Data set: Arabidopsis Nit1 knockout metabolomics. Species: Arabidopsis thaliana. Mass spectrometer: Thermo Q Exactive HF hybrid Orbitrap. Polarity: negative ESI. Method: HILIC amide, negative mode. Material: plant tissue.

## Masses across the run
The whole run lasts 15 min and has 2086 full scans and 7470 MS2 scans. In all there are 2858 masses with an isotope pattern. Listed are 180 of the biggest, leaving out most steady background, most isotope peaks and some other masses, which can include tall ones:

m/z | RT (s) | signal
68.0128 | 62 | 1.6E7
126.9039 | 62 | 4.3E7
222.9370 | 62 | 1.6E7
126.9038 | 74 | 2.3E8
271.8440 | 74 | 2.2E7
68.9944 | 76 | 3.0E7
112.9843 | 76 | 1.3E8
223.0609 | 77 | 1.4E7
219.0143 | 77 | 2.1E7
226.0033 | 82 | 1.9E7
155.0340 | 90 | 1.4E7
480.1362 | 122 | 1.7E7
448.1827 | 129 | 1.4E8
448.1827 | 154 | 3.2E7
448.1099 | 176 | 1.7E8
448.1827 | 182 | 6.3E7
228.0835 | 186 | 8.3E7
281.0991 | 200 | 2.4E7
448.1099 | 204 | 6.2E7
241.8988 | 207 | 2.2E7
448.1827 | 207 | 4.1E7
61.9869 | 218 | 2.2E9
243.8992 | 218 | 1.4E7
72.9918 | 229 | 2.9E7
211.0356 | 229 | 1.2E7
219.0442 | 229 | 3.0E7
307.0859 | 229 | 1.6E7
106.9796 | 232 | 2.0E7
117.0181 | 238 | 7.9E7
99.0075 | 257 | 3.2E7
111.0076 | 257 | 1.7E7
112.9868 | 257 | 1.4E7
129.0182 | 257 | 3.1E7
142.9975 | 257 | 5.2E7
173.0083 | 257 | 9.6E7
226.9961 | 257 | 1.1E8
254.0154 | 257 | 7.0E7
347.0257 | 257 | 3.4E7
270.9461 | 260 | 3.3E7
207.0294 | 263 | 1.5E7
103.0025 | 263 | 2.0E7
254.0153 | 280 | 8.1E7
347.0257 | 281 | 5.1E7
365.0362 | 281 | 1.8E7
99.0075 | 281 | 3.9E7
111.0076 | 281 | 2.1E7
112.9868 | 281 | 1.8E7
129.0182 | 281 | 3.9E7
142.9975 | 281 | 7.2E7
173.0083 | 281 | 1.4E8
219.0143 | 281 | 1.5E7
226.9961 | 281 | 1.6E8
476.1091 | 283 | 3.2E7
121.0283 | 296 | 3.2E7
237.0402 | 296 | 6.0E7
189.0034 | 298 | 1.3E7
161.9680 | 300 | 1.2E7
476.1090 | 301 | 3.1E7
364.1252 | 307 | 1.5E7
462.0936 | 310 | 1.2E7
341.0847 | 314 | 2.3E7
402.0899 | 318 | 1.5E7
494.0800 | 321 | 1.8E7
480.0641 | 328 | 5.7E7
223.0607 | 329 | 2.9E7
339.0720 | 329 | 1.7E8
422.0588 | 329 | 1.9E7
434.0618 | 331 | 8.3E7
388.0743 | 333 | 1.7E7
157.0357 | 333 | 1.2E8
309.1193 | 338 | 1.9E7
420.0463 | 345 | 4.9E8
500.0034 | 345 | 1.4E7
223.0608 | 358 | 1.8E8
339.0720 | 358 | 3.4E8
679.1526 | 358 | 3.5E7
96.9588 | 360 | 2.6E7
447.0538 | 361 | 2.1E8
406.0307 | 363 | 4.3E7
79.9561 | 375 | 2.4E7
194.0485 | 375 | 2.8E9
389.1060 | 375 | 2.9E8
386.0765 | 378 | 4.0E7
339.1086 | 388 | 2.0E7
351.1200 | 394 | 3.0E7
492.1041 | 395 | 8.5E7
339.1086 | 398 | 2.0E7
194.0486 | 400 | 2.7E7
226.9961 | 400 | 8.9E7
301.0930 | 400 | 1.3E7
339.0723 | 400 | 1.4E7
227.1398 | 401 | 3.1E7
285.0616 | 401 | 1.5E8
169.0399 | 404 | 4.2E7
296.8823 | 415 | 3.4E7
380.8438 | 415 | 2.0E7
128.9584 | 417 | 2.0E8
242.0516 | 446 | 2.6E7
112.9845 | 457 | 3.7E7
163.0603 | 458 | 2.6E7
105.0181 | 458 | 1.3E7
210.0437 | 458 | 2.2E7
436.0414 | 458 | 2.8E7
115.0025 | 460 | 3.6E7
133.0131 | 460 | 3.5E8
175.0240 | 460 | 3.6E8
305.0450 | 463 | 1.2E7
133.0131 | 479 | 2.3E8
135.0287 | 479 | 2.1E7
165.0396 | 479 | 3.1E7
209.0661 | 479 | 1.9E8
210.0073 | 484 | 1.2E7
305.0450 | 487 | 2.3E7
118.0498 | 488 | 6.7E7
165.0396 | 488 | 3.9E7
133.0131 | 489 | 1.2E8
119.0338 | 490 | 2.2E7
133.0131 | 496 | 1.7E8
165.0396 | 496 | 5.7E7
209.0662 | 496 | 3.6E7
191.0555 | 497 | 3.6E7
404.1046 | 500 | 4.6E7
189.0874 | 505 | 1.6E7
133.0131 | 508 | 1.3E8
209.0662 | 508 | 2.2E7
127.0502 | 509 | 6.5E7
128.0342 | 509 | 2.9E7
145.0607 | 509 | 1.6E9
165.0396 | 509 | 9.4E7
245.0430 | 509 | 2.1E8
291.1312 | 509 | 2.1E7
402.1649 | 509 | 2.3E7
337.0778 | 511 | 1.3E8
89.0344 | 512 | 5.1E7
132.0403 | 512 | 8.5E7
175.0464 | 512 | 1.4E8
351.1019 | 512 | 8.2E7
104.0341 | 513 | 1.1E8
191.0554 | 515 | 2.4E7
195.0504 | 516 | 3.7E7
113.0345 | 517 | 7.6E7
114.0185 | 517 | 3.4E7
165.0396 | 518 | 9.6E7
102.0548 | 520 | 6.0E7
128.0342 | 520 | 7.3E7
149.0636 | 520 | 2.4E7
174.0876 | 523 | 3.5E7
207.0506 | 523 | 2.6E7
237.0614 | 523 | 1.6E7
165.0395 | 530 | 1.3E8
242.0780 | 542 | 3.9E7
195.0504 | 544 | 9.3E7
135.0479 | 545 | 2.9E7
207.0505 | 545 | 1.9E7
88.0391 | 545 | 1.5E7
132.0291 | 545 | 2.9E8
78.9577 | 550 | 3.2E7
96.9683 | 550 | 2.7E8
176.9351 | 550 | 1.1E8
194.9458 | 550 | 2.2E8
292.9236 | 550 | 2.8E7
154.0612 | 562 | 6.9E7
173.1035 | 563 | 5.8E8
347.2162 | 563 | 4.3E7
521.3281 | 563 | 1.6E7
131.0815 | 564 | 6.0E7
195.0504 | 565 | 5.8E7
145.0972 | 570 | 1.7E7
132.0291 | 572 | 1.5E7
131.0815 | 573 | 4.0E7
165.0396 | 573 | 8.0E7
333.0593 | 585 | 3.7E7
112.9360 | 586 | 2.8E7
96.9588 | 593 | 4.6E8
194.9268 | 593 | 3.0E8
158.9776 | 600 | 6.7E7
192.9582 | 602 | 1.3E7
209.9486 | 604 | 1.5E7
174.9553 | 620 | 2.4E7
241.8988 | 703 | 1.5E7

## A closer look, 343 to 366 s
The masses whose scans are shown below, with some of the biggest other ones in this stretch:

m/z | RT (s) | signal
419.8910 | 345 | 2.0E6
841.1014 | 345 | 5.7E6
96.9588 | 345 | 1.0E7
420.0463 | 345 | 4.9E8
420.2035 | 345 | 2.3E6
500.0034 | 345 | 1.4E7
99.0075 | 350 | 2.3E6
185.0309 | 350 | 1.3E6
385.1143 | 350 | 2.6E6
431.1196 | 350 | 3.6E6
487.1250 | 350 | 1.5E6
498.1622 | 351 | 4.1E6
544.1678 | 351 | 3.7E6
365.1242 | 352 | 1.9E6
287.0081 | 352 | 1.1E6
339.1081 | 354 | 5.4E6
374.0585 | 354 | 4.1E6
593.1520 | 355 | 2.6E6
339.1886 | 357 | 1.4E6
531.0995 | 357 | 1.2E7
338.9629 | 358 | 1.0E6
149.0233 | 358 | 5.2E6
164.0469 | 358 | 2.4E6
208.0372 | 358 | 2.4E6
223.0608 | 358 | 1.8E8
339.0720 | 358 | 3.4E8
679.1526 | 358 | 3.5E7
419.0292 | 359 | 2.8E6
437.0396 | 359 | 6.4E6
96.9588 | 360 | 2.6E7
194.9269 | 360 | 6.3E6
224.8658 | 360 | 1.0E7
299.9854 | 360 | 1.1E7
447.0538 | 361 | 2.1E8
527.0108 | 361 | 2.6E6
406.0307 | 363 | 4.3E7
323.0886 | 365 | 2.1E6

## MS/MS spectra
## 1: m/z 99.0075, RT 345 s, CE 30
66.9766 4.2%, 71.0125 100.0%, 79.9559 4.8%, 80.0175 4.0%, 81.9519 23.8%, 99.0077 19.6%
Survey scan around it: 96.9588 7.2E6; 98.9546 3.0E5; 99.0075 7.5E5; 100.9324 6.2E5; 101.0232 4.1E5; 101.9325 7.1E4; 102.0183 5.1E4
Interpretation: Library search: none. No confident formula. Mass differences fit CO to 71.0125. Fragments with one fitting formula: 71.0125 C3H3O2-.

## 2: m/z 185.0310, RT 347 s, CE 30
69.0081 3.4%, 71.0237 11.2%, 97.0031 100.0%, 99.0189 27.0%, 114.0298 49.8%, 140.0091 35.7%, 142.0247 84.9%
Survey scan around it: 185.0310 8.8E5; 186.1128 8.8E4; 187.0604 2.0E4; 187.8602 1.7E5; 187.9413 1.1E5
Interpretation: Best ion formula, uncertain: C5H5N4O4-. Confidence 0.80.
Peaks: m/z 142.0247 C4H4N3O3- (HNCO lost); m/z 140.0091 C4H2N3O3- (CH3NO lost); m/z 114.0298 C3H4N3O2- (C2HNO2 lost); m/z 99.0189 C3H3N2O2- (C2H2N2O2 lost); m/z 97.0031 C3HN2O2- (C2H4N2O2 lost); m/z 71.0237 C2H3N2O- (C3H2N2O3 lost)

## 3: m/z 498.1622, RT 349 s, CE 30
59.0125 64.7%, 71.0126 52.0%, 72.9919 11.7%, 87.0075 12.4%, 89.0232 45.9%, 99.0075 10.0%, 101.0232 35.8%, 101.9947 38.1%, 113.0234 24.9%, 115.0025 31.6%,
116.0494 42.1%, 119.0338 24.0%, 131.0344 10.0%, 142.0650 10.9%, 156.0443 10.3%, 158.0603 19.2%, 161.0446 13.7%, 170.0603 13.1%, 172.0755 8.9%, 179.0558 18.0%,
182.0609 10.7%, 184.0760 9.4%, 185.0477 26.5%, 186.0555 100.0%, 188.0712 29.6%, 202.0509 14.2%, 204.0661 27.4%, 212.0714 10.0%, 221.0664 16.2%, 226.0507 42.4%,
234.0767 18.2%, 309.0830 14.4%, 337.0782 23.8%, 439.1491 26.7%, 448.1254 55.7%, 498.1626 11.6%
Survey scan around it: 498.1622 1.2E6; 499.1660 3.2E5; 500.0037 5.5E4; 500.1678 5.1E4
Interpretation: Likely formula C22H29NO12 ([M-H]-, ion C22H28NO12-). Confidence 0.84.
Peaks: m/z 498.1626 C22H28NO12- (precursor); m/z 337.0782 C15H15NO8-•; m/z 309.0830 C14H15NO7-•; m/z 234.0767 C12H12NO4-; m/z 221.0664 C11H11NO4-•; m/z 204.0661 C11H10NO3-; m/z 188.0712 C11H10NO2-; m/z 186.0555 C11H8NO2-; m/z 185.0477 C11H7NO2-•; m/z 184.0760 C12H10NO-; m/z 179.0558 C6H11O6-; m/z 172.0755 C11H10NO-; m/z 170.0603 C11H8NO-; m/z 161.0446 C6H9O5-; m/z 158.0603 C10H8NO-; m/z 156.0443 C10H6NO-; m/z 142.0650 C10H8N-; m/z 131.0344 C5H7O4-; m/z 119.0338 C4H7O4-; m/z 116.0494 C8H6N-; m/z 115.0025 C4H3O4-; m/z 113.0234 C5H5O3-; m/z 101.0232 C4H5O3-; m/z 99.0075 C4H3O3-; m/z 89.0232 C3H5O3-; m/z 87.0075 C3H3O3-; m/z 72.9919 C2HO3-; m/z 71.0126 C3H3O2-; m/z 59.0125 C2H3O2-
Structure candidates for C22H29NO12 [M-H]-, most likely first: COn1cc(CC2(O)C(=O)OC(C(CO)OC3OC(CO)C(O)C(O)C3O)C2O)c2ccccc21 (14%); O=C1OC(C(OC2OC(CO)C(O)C(O)C2O)C(O)CO)C(O)C1(O)Cc1c[nH]c2ccccc12 (in silico) (4%); something else (82%)

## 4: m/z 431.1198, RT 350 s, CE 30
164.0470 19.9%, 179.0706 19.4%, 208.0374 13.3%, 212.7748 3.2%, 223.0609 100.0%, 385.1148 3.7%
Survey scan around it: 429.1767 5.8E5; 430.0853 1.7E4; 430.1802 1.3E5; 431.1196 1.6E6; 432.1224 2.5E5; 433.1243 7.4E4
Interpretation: Composition C18H23O12-; not identified further.

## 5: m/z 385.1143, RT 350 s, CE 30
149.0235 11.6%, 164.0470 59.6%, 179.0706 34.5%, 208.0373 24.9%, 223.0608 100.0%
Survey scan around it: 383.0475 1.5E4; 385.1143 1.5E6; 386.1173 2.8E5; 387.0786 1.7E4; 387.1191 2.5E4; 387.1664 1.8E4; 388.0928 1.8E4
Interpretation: Composition C17H21O10-; not identified further. Confidence 1.00.
Peaks: m/z 208.0373 C10H8O5-•; m/z 179.0706 C10H11O3-; m/z 164.0470 C9H8O3-•; m/z 149.0235 C8H5O3-

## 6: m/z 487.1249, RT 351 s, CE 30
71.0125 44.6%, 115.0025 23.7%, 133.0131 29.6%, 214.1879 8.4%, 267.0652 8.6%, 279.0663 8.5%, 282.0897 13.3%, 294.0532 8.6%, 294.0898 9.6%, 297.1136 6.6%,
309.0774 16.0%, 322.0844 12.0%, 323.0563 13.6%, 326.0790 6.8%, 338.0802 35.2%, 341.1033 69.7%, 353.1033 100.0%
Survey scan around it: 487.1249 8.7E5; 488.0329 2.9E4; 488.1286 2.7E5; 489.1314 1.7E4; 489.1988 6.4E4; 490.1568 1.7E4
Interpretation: Composition C24H23O11-; not identified further.

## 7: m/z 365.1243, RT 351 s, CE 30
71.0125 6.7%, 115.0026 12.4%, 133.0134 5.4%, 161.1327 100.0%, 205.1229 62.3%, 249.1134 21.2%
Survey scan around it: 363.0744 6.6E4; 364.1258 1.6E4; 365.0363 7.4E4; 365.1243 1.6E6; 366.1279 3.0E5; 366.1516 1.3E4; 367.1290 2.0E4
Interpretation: Likely formula C18H22O8 ([M-H]-, ion C18H21O8-). Confidence 0.87.
Peaks: m/z 205.1229 C13H17O2- (C5H4O6 lost); m/z 161.1327 C12H17-; m/z 133.0134 C4H5O5-; m/z 115.0026 C4H3O4-; m/z 71.0125 C3H3O2-

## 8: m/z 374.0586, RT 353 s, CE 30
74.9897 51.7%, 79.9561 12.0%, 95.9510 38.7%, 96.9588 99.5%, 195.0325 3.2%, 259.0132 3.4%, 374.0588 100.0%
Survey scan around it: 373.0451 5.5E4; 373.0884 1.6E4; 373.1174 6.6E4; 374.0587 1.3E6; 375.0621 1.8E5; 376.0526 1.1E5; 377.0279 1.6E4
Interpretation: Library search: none. Tentative formulas, best first: C11H20NO9S2-, score 0.71. If right, neutral C11H21NO9S2, [M-H]-. Assuming C11H20NO9S2-: assigned product ions: 96.9588 HO4S-, 74.9897 C2H3OS-.

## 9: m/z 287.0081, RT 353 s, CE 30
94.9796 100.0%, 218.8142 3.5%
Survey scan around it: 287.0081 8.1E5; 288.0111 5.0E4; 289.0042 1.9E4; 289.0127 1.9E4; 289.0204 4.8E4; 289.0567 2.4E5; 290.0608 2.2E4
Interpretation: Likely formula C6H10O8S ([M+HCOO]-, ion C7H11O10S-). Another ion of the same compound would help confirm this. Confidence 0.88.
Peaks: m/z 94.9796 CH3O3S- (C6H8O7 lost)

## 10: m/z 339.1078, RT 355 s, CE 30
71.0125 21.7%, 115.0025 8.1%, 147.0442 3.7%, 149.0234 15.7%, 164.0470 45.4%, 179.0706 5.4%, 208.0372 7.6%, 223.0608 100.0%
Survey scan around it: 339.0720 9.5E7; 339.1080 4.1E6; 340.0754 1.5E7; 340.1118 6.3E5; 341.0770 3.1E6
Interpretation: Best ion formula, uncertain: C16H19O8-. Confidence 0.65. The spectrum may be mixed.
Peaks: m/z 223.0608 C11H11O5- (C5H8O3 lost); m/z 179.0706 C10H11O3- (C6H8O5 lost); m/z 164.0470 C9H8O3-•; m/z 149.0234 C8H5O3- (C8H14O5 lost); m/z 115.0025 C4H3O4-; m/z 71.0125 C3H3O2-

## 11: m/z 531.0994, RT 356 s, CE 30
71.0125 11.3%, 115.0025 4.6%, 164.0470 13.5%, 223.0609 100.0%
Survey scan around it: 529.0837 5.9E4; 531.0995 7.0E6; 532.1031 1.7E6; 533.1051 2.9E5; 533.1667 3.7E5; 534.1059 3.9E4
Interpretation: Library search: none. Tentative formulas, best first: C22H27O11S2-, score 0.16. Fragments with one fitting formula: 71.0125 C3H3O2-.

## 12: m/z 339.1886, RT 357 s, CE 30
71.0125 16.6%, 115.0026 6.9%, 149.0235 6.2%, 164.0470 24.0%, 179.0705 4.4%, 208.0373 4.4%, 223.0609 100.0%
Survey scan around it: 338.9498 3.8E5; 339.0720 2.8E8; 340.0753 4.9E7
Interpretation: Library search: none. No confident formula. Fragments with one fitting formula: 115.0026 C4H3O4-, 71.0125 C3H3O2-. The spectrum may be mixed.

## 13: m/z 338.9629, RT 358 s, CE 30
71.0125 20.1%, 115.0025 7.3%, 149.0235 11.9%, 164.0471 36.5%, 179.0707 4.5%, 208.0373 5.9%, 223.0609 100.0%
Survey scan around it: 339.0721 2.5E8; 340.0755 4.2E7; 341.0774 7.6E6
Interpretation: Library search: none. No confident formula. Fragments with one fitting formula: 115.0025 C4H3O4-, 71.0125 C3H3O2-. The spectrum may be mixed.

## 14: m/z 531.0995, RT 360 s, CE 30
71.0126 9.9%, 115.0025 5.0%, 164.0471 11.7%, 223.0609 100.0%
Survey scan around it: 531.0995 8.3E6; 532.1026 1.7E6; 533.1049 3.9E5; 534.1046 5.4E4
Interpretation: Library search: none. Tentative formulas, best first: C22H27O11S2-, score 0.14. Fragments with one fitting formula: 71.0126 C3H3O2-.

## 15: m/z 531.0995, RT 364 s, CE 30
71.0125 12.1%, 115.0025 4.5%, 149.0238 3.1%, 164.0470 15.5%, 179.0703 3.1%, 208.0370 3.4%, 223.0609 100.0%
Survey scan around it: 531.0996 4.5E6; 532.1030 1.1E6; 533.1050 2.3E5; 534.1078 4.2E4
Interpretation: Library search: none. Tentative formulas, best first: C22H27O11S2-, score 0.15. Fragments with one fitting formula: 71.0125 C3H3O2-.

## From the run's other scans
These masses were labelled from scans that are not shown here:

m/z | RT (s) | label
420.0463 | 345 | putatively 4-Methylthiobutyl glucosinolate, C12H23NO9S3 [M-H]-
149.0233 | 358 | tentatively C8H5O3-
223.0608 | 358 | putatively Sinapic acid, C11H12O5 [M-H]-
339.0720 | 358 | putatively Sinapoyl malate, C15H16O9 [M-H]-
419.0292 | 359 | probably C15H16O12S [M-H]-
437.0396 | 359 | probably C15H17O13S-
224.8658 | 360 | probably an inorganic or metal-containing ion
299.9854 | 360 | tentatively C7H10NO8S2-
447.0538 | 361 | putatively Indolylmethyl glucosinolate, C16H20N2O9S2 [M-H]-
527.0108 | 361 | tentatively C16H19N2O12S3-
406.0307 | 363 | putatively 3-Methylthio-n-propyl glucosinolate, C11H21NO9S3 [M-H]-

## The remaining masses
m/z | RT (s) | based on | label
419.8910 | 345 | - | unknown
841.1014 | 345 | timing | probably [2M-H]- of the molecule that gives 420.0463 (putatively 4-Methylthiobutyl glucosinolate)
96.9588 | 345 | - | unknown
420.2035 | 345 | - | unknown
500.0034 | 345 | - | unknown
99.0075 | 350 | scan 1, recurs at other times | unknown (perhaps background, or a peak's tail)
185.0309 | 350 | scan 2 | tentatively C5H5N4O4-
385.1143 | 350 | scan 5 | C17H21O10-
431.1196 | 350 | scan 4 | probably C18H23O12-
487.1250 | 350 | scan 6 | probably C24H23O11-
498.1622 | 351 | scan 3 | probably C22H29NO12 [M-H]-
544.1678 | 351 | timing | probably [M+HCOO]- of the molecule that gives 498.1622 (C22H29NO12)
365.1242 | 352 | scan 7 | probably C18H22O8 [M-H]-
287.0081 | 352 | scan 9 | probably C6H10O8S [M+HCOO]-
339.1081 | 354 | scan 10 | tentatively C16H19O8- (the spectrum may be mixed)
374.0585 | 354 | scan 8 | unknown
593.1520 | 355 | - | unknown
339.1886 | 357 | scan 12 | unknown
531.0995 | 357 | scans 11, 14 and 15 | unknown
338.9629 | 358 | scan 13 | unknown
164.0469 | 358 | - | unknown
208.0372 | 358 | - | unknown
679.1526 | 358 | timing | probably [2M-H]- of the molecule that gives 339.0720 (putatively Sinapoyl malate)
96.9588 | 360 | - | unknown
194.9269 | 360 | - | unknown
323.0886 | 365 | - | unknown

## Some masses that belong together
- At 345 s, 2 masses probably come from one molecule, putatively 4-Methylthiobutyl glucosinolate (C12H23NO9S3): 420.0463 [M-H]- and 841.1014 [2M-H]-.
- At 351 s, 2 masses probably come from one molecule, C22H29NO12: 498.1622 [M-H]- and 544.1678 [M+HCOO]-.
- At 358 s, 2 masses probably come from one molecule, putatively Sinapoyl malate (C15H16O9): 339.0720 [M-H]- and 679.1526 [2M-H]-.